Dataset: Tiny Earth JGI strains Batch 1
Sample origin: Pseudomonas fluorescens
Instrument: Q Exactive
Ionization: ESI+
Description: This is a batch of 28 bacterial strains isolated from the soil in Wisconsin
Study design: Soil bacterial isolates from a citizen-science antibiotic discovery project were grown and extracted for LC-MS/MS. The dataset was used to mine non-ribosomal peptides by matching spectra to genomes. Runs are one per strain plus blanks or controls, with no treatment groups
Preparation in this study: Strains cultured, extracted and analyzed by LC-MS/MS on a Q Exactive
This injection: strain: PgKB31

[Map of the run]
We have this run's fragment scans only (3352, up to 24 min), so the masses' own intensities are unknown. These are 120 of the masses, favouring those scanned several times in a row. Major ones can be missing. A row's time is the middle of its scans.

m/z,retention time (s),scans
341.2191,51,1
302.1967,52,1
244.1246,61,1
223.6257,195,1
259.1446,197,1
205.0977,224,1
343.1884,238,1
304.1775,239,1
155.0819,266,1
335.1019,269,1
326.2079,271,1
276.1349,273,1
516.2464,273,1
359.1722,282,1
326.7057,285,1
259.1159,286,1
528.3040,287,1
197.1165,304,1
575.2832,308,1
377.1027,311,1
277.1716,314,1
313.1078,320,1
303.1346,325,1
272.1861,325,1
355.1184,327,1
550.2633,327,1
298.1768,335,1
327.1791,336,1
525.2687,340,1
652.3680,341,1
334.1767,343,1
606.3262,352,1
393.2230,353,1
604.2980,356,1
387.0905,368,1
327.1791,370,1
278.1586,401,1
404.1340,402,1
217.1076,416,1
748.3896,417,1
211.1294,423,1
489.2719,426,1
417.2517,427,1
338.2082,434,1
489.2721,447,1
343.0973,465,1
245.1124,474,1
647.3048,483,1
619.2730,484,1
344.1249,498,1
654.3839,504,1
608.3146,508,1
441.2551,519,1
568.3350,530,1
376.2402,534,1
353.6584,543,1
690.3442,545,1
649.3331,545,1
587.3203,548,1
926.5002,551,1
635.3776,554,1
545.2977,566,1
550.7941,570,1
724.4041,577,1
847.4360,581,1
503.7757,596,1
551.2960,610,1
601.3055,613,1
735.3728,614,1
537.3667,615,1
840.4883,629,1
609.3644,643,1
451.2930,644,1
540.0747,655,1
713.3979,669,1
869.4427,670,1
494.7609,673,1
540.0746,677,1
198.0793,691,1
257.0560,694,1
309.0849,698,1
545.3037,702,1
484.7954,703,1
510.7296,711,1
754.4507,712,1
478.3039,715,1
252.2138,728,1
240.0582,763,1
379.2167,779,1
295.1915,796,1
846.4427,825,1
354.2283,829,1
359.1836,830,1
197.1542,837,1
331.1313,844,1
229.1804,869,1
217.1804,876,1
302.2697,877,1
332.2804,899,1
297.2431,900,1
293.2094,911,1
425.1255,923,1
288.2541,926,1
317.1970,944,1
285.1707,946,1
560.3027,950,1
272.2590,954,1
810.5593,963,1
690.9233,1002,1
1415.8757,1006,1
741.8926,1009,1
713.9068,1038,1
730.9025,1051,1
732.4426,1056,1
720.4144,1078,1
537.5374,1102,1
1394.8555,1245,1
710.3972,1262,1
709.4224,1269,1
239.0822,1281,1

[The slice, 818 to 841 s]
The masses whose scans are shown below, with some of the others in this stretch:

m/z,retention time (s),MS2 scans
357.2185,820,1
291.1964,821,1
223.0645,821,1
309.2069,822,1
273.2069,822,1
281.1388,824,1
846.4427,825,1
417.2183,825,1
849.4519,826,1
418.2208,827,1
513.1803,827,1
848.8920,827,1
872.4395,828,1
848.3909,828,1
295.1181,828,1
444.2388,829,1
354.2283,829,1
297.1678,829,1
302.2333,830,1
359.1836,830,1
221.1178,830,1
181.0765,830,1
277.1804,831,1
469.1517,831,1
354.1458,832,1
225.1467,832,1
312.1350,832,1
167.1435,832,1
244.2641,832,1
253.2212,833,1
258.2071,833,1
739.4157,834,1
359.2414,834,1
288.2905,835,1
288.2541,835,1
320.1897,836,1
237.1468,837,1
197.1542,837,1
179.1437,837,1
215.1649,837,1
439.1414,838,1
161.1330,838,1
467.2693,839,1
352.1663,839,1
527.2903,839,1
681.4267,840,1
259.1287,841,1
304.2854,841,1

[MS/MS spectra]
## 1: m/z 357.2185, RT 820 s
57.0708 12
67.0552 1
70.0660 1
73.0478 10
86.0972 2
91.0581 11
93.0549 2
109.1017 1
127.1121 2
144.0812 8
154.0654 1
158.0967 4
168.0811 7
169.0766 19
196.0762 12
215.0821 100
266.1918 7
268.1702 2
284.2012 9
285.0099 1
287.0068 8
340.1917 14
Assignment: Ion formula probably C21H29N2O3+. Estimated probability 0.63.
Assigned peaks: 340.1917: C21H26NO3+ (NH3 lost); 284.2012: C19H26NO+ (C2H3NO2 lost); 266.1918: C19H24N+ (C2H5NO3 lost); 215.0821: C12H11N2O2+; 196.0762: C13H10NO+; 169.0766: C11H9N2+; 168.0811: C12H10N+; 144.0812: C10H10N+; 57.0708: C4H9+

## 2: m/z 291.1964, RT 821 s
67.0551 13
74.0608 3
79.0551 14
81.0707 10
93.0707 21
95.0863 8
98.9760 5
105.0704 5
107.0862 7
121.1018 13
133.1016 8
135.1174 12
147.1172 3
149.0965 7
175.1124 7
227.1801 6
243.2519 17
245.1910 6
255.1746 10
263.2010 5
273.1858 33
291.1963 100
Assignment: Ion formula C18H27O3+; adduct and structure open. Estimated probability 1.00.
Assigned peaks: 291.1963: precursor; 273.1858: C18H25O2+ (H2O lost); 263.2010: C17H27O2+ (CO lost); 255.1746: C18H23O+ (2 H2O lost); 245.1910: C17H25O+ (CH2O2 lost); 227.1801: C17H23+ (CH2O2 + H2O lost); 175.1124: C12H15O+; 149.0965: C10H13O+; 147.1172: C11H15+; 135.1174: C10H15+; 133.1016: C10H13+; 121.1018: C9H13+; 107.0862: C8H11+; 105.0704: C8H9+; 95.0863: C7H11+; 93.0707: C7H9+; 81.0707: C6H9+; 79.0551: C6H7+; 67.0551: C5H7+

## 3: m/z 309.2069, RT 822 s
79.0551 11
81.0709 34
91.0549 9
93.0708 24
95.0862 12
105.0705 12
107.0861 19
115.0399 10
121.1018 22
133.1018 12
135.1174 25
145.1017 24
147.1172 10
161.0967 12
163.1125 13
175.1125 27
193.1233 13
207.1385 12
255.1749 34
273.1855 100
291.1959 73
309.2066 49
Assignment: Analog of 4-acetyloxy-8-(3-oxo-2-pent-2-enylcyclopenten-1-yl)octanoic acid (CCC=CCC1=C(CCCCC(CCC(=O)O)OC(C)=O)CCC1=O); mass difference -42.0106, -C2H2O. Formula C18H28O4, [M+H]+. The formula is firmer than the structure.
Assigned peaks: 309.2066: precursor; 291.1959: C18H27O3+ (H2O lost); 273.1855: C18H25O2+ (2 H2O lost); 255.1749: C18H23O+ (3 H2O lost); 193.1233: C12H17O2+; 175.1125: C12H15O+; 163.1125: C11H15O+; 161.0967: C11H13O+; 147.1172: C11H15+; 145.1017: C11H13+; 135.1174: C10H15+; 133.1018: C10H13+; 121.1018: C9H13+; 107.0861: C8H11+; 105.0705: C8H9+; 95.0862: C7H11+; 93.0708: C7H9+; 91.0549: C7H7+; 81.0709: C6H9+; 79.0551: C6H7+

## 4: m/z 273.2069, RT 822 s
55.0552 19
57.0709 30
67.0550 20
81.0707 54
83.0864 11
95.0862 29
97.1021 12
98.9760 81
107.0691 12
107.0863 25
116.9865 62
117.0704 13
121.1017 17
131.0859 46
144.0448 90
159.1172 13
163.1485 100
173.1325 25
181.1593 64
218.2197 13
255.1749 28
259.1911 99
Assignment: C15H29O4+; most likely C15H28O4 as [M+H]+. No structure assigned. Estimated probability 0.92.
Assigned peaks: 259.1911: C14H27O4+ (CH2 lost); 181.1593: C12H21O+ (C3H8O3 lost); 173.1325: C13H17+; 163.1485: C12H19+; 159.1172: C12H15+; 131.0859: C10H11+; 121.1017: C9H13+; 117.0704: C9H9+; 107.0863: C8H11+; 97.1021: C7H13+; 95.0862: C7H11+; 83.0864: C6H11+; 81.0707: C6H9+; 67.0550: C5H7+; 57.0709: C4H9+; 55.0552: C4H7+

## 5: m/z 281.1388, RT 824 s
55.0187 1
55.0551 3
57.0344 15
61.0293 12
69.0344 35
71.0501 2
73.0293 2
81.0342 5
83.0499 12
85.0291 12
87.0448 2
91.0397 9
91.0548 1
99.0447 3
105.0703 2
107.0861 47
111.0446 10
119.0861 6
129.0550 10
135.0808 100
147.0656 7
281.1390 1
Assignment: Ion formula C15H21O5+; adduct and structure open. Estimated probability 1.00.
Chance of each structure for C15H22O6 [M+H-H2O]+: Cc1ccc(C2OC(CO)C(O)C(C(O)CO)O2)cc1C: 27%; Cc1ccc(C2OCC(O)C(C(O)C(O)CO)O2)cc1C: 9%; Cc1ccc(C2OCC(O)C(C(O)C(O)CO)O2)c(C)c1: 7%; something else: 57%
Assigned peaks: 281.1390: precursor; 147.0656: C6H11O4+; 135.0808: C9H11O+; 129.0550: C6H9O3+; 119.0861: C9H11+; 111.0446: C6H7O2+; 107.0861: C8H11+; 91.0397: C3H7O3+; 85.0291: C4H5O2+; 83.0499: C5H7O+; 81.0342: C5H5O+; 69.0344: C4H5O+; 61.0293: C2H5O2+; 57.0344: C3H5O+

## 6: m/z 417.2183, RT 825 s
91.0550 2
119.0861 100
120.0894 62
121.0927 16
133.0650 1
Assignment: By mass alone: 119.0861 C9H11+. Ranked ion formulas (unconfirmed): C26H29N2O3+, score 0.84. Top candidate: [M+H]+ of C26H28N2O3.

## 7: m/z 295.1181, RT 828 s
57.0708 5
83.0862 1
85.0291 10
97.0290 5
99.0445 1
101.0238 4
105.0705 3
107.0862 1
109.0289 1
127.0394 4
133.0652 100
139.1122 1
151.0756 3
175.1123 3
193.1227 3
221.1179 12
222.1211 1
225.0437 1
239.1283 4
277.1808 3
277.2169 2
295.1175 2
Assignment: Ion formula C15H19O6+; adduct and structure open. Estimated probability 0.99.
Assigned peaks: 295.1175: precursor; 221.1179: C13H17O3+ (C2H2O3 lost); 133.0652: C9H9O+; 101.0238: C4H5O3+; 97.0290: C5H5O2+; 85.0291: C4H5O2+; 57.0708: C4H9+

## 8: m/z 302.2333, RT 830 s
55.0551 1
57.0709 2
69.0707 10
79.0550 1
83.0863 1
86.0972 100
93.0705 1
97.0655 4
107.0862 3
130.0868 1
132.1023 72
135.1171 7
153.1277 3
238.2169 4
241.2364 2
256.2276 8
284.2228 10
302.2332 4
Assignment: C16H32NO4+; most likely C16H31NO4 as [M+H]+. No structure assigned. Estimated probability 0.99.
Assigned peaks: 302.2332: precursor; 284.2228: C16H30NO3+ (H2O lost); 256.2276: C15H30NO2+ (CH2O2 lost); 238.2169: C15H28NO+ (CH2O2 + H2O lost); 135.1171: C10H15+; 132.1023: C6H14NO2+; 86.0972: C5H12N+; 69.0707: C5H9+

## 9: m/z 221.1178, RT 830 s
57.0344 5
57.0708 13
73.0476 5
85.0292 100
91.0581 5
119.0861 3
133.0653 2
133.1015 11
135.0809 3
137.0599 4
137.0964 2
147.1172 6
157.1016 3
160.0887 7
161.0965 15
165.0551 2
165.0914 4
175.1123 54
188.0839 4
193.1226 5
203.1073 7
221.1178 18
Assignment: Ion formula C13H17O3+; adduct and structure open. Estimated probability 1.00.
Assigned peaks: 221.1178: precursor; 203.1073: C13H15O2+ (H2O lost); 193.1226: C12H17O2+ (CO lost); 175.1123: C12H15O+ (CH2O2 lost); 161.0965: C11H13O+ (C2H4O2 lost); 147.1172: C11H15+ (C2H2O3 lost); 137.0599: C8H9O2+ (C5H8O lost); 133.1015: C10H13+ (C3H4O3 lost); 85.0292: C4H5O2+; 57.0708: C4H9+; 57.0344: C3H5O+

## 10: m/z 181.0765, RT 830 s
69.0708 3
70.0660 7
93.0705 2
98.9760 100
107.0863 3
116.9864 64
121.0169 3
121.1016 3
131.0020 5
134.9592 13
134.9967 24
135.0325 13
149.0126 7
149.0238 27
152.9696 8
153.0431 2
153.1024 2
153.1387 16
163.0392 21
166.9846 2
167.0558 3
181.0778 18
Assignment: Ion formula probably C12H9N2+. Another ion of the same compound would help confirm this. Much of the strong signal is not assigned to this ion.

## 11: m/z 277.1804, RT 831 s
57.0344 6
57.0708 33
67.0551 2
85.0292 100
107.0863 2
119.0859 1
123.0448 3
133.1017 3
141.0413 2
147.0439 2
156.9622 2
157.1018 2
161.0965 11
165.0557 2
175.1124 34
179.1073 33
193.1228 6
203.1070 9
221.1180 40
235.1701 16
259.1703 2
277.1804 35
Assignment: Ion formula C17H25O3+; adduct and structure open. Estimated probability 0.99.
Assigned peaks: 277.1804: precursor; 235.1701: C15H23O2+ (C2H2O lost); 221.1180: C13H17O3+ (C4H8 lost); 203.1070: C13H15O2+ (C4H10O lost); 193.1228: C12H17O2+ (C5H8O lost); 179.1073: C11H15O2+ (C6H10O lost); 175.1124: C12H15O+; 161.0965: C11H13O+; 85.0292: C4H5O2+; 57.0708: C4H9+; 57.0344: C3H5O+

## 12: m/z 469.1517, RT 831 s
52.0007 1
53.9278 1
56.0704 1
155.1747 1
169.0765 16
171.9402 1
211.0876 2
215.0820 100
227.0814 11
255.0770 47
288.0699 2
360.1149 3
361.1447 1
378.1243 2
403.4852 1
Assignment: Ion formula probably C26H21N4O5+. Estimated probability 0.84.
Assigned peaks: 255.0770: C14H11N2O3+; 227.0814: C13H11N2O2+; 215.0820: C12H11N2O2+; 169.0765: C11H9N2+

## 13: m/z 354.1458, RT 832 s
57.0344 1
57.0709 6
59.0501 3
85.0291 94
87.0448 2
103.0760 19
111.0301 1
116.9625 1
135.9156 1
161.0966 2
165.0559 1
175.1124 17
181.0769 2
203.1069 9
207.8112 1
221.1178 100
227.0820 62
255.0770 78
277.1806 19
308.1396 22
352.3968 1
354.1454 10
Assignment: C19H20N3O4+; most likely C19H19N3O4 as [M+H]+. No structure assigned. Estimated probability 0.81.
Chance of each structure for C19H19N3O4 [M+H]+: Nc1ccc2c(c1)OC(=Cc1ccco1)C(=O)N2CC(=O)N1CCCC1: 8%; Cc1nc(C)c(C(=O)OC(C)CCC#N)c(-c2cccnc2)c1C(=O)O: 6%; Nc1ccc2c(c1)N(CC(=O)N1CCCC1)C(=O)C(=Cc1ccco1)O2: 3%; something else: 83%
Assigned peaks: 354.1454: precursor; 308.1396: C18H18N3O2+ (CH2O2 lost); 255.0770: C14H11N2O3+ (C5H9NO lost); 227.0820: C13H11N2O2+; 221.1178: C13H17O3+; 203.1069: C13H15O2+; 175.1124: C12H15O+; 103.0760: C5H11O2+; 85.0291: C4H5O2+; 57.0709: C4H9+

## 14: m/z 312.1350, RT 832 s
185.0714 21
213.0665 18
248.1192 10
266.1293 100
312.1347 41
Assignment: C17H18N3O3+; most likely C17H17N3O3 as [M+H]+. No structure assigned. Estimated probability 1.00.
Chance of each structure for C17H17N3O3 [M+H]+: CC(C)C(NC(=O)c1cc2c(cn1)[nH]c1ccccc12)C(=O)O: 31%; CC(C)C(NC(=O)c1nccc2c1[nH]c1ccccc12)C(=O)O (in silico): 9%; something else: 60%
Assigned peaks: 312.1347: precursor; 266.1293: C16H16N3O+ (CH2O2 lost); 248.1192: C16H14N3+ (CH2O2 + H2O lost); 213.0665: C12H9N2O2+ (C5H9NO lost); 185.0714: C11H9N2O+

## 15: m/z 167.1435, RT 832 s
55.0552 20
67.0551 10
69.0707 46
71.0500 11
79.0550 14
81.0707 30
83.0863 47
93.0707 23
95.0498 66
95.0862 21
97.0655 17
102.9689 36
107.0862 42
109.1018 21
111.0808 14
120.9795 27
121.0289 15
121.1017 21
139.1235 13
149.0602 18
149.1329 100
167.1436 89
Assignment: Ion formula C11H19O+; adduct and structure open. Estimated probability 1.00.
Assigned peaks: 167.1436: precursor; 149.1329: C11H17+ (H2O lost); 121.1017: C9H13+ (C2H6O lost); 111.0808: C7H11O+ (C4H8 lost); 109.1018: C8H13+ (C3H6O lost); 107.0862: C8H11+ (C3H8O lost); 97.0655: C6H9O+ (C5H10 lost); 95.0862: C7H11+ (C4H8O lost); 95.0498: C6H7O+ (C5H12 lost); 93.0707: C7H9+ (C4H10O lost); 83.0863: C6H11+ (C5H8O lost); 81.0707: C6H9+ (C5H10O lost); 79.0550: C6H7+ (C5H12O lost); 71.0500: C4H7O+ (C7H12 lost); 69.0707: C5H9+ (C6H10O lost); 67.0551: C5H7+; 55.0552: C4H7+

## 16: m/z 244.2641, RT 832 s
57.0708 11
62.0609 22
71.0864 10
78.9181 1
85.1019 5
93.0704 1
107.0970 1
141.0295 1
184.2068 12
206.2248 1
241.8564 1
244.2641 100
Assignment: C15H34NO+; most likely C15H33NO as [M+H]+. No structure assigned. Estimated probability 0.96.
Chance of each structure for C15H33NO [M+H]+: 2-(tridecan-2-ylamino)ethanol, CCCCCCCCCCCC(C)NCCO: 15%; something else: 85%
Assigned peaks: 244.2641: precursor; 184.2068: C12H26N+ (C3H8O lost); 85.1019: C6H13+; 71.0864: C5H11+; 62.0609: C2H8NO+; 57.0708: C4H9+

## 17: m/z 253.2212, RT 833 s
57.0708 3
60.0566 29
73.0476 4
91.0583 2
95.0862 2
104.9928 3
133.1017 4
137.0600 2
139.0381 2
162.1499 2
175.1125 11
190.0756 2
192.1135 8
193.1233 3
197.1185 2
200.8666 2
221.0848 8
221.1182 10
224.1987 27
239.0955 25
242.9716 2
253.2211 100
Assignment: No confident match or formula.

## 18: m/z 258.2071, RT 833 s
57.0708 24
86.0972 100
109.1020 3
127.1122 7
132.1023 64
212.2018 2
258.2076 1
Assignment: Neutral formula C14H27NO3 ([M+H]+); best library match Leu-C8:0, SMILES CCCCCCCC(=O)NC(CC(C)C)C(=O)O. Isomers are not excluded.
Assigned peaks: 258.2076: precursor; 212.2018: C13H26NO+ (CH2O2 lost); 132.1023: C6H14NO2+; 127.1122: C8H15O+; 109.1020: C8H13+; 86.0972: C5H12N+; 57.0708: C4H9+

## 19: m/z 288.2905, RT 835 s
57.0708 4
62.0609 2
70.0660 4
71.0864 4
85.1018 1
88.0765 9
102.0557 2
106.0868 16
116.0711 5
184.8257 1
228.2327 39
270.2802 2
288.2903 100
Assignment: Ion formula C17H38NO2+; adduct and structure open. Estimated probability 1.00.
Assigned peaks: 288.2903: precursor; 270.2802: C17H36NO+ (H2O lost); 228.2327: C14H30NO+ (C3H8O lost); 71.0864: C5H11+; 57.0708: C4H9+

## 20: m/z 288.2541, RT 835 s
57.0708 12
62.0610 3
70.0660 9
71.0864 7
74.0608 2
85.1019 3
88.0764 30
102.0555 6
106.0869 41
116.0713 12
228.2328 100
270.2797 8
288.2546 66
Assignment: C16H34NO3+; most likely C16H33NO3 as [M+H]+. No structure assigned. Estimated probability 0.91.
Assigned peaks: 288.2546: precursor; 228.2328: C14H30NO+ (C2H4O2 lost); 116.0713: C5H10NO2+; 106.0869: C4H12NO2+; 102.0555: C4H8NO2+; 88.0764: C4H10NO+; 71.0864: C5H11+; 70.0660: C4H8N+; 57.0708: C4H9+

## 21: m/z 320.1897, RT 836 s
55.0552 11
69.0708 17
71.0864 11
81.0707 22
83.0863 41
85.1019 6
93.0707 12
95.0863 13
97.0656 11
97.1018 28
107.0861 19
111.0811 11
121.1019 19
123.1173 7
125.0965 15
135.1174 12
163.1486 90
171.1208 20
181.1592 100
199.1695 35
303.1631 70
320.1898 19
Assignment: Ion formula C15H30NO4S+; adduct and structure open. Estimated probability 1.00.
Assigned peaks: 320.1898: precursor; 303.1631: C15H27O4S+ (NH3 lost); 199.1695: C12H23O2+; 181.1592: C12H21O+; 171.1208: C10H19S+; 163.1486: C12H19+; 135.1174: C10H15+; 125.0965: C8H13O+; 123.1173: C9H15+; 121.1019: C9H13+; 111.0811: C7H11O+; 107.0861: C8H11+; 97.1018: C7H13+; 97.0656: C6H9O+; 95.0863: C7H11+; 93.0707: C7H9+; 85.1019: C6H13+; 83.0863: C6H11+; 81.0707: C6H9+; 71.0864: C5H11+; 69.0708: C5H9+; 55.0552: C4H7+

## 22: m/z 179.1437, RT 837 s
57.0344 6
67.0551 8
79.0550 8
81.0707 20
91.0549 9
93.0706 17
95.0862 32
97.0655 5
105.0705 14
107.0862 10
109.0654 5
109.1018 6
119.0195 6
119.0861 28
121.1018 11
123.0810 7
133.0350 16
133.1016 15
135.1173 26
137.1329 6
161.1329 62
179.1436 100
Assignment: Ion formula C12H19O+; adduct and structure open. Estimated probability 1.00.
Assigned peaks: 179.1436: precursor; 161.1329: C12H17+ (H2O lost); 137.1329: C10H17+ (C2H2O lost); 135.1173: C10H15+ (C2H4O lost); 133.1016: C10H13+ (C2H6O lost); 123.0810: C8H11O+ (C4H8 lost); 121.1018: C9H13+ (C3H6O lost); 119.0861: C9H11+ (C3H8O lost); 109.1018: C8H13+ (C4H6O lost); 109.0654: C7H9O+ (C5H10 lost); 107.0862: C8H11+ (C4H8O lost); 105.0705: C8H9+ (C4H10O lost); 97.0655: C6H9O+ (C6H10 lost); 95.0862: C7H11+ (C5H8O lost); 93.0706: C7H9+ (C5H10O lost); 91.0549: C7H7+ (C5H12O lost); 81.0707: C6H9+ (C6H10O lost); 79.0550: C6H7+; 67.0551: C5H7+; 57.0344: C3H5O+

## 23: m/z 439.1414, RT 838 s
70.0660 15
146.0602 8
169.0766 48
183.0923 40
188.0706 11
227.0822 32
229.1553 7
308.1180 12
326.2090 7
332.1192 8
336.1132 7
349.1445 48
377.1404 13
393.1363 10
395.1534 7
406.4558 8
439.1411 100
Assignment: Ion formula probably C25H19N4O4+. Estimated probability 0.53.
Assigned peaks: 439.1411: precursor; 393.1363: C24H17N4O2+ (CH2O2 lost); 377.1404: C24H17N4O+ (CH2O3 lost); 332.1192: C23H14N3+; 227.0822: C13H11N2O2+; 188.0706: C11H10NO2+; 183.0923: C12H11N2+; 169.0766: C11H9N2+; 146.0602: C9H8NO+; 70.0660: C4H8N+

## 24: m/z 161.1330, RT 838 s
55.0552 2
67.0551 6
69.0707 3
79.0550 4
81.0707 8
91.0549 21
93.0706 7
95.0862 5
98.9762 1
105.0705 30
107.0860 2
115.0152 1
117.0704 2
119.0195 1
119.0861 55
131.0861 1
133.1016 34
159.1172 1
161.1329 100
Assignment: Ion formula C12H17+; adduct and structure open. Estimated probability 0.99.
Assigned peaks: 161.1329: precursor; 133.1016: C10H13+ (C2H4 lost); 119.0861: C9H11+ (C3H6 lost); 105.0705: C8H9+ (C4H8 lost); 95.0862: C7H11+ (C5H6 lost); 93.0706: C7H9+ (C5H8 lost); 91.0549: C7H7+ (C5H10 lost); 81.0707: C6H9+ (C6H8 lost); 79.0550: C6H7+ (C6H10 lost); 69.0707: C5H9+ (C7H8 lost); 67.0551: C5H7+ (C7H10 lost)

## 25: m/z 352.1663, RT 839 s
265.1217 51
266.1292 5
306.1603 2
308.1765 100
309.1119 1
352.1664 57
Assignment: C20H22N3O3+; most likely C20H21N3O3 as [M+H]+. No structure assigned. Estimated probability 0.91.
Chance of each structure for C20H21N3O3 [M+H]+: CCCCc1nc2ccccc2c(=O)n1-c1ccc(N(C)C(=O)O)cc1: 15%; Cc1c(N2CCCC2)c(C#N)c2c(c1C)c(=O)c(C(=O)O)cn2C1CC1: 3%; something else: 82%
Assigned peaks: 352.1664: precursor; 308.1765: C19H22N3O+ (CO2 lost); 266.1292: C16H16N3O+ (C4H6O2 lost); 265.1217: C16H15N3O+•

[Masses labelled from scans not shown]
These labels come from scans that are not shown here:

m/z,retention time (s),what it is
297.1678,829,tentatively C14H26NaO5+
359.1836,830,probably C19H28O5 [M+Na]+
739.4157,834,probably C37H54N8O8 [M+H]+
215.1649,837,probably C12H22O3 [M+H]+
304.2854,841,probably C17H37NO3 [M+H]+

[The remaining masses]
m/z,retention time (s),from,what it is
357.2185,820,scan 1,tentatively C21H29N2O3+
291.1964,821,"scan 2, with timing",probably [M+H-H2O]+ of the molecule that gives 309.2069 (C18H28O4)
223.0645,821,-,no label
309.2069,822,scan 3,probably C18H28O4 [M+H]+
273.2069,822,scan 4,probably C15H28O4 [M+H]+
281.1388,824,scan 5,C15H21O5+
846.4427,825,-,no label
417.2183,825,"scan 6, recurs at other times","no label (perhaps background, or a peak's tail)"
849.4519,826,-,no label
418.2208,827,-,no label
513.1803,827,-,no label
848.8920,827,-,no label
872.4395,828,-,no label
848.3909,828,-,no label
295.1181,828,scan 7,C15H19O6+
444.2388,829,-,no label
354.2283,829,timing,probably [M+NH4]+ of the molecule that gives 359.1836 (C19H28O5)
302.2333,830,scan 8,probably C16H31NO4 [M+H]+
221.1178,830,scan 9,C13H17O3+
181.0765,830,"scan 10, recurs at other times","tentatively C12H9N2+ (the spectrum may be mixed) (perhaps background, or a peak's tail)"
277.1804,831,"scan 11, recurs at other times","C17H25O3+ (perhaps background, or a peak's tail)"
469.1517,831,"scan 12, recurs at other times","tentatively C26H21N4O5+ (perhaps background, or a peak's tail)"
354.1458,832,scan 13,probably C19H19N3O4 [M+H]+
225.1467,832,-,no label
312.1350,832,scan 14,probably C17H17N3O3 [M+H]+
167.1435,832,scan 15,C11H19O+
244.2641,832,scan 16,probably C15H33NO [M+H]+
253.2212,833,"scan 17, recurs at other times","no label (perhaps background, or a peak's tail)"
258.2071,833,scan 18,"putatively Leu-C8:0 or an isomer, C14H27NO3 [M+H]+"
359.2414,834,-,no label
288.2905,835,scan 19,C17H38NO2+
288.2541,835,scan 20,probably C16H33NO3 [M+H]+
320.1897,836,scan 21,C15H30NO4S+
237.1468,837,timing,probably [M+Na]+ of the molecule that gives 215.1649 (C12H22O3)
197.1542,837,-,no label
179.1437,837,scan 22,C12H19O+
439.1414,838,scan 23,tentatively C25H19N4O4+
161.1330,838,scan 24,C12H17+
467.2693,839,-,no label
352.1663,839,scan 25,probably C20H21N3O3 [M+H]+
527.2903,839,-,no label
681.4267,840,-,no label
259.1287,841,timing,probably [M+2Na-H]+ of the molecule that gives 215.1649 (C12H22O3)

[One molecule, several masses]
- At 822 s, 2 masses probably come from one molecule, C18H28O4: 309.2069 [M+H]+ and 291.1964 [M+H-H2O]+.
- At 830 s, 2 masses probably come from one molecule, C19H28O5: 359.1836 [M+Na]+ and 354.2283 [M+NH4]+.
- At 837 s, 3 masses probably come from one molecule, C12H22O3: 215.1649 [M+H]+, 237.1468 [M+Na]+ and 259.1287 [M+2Na-H]+.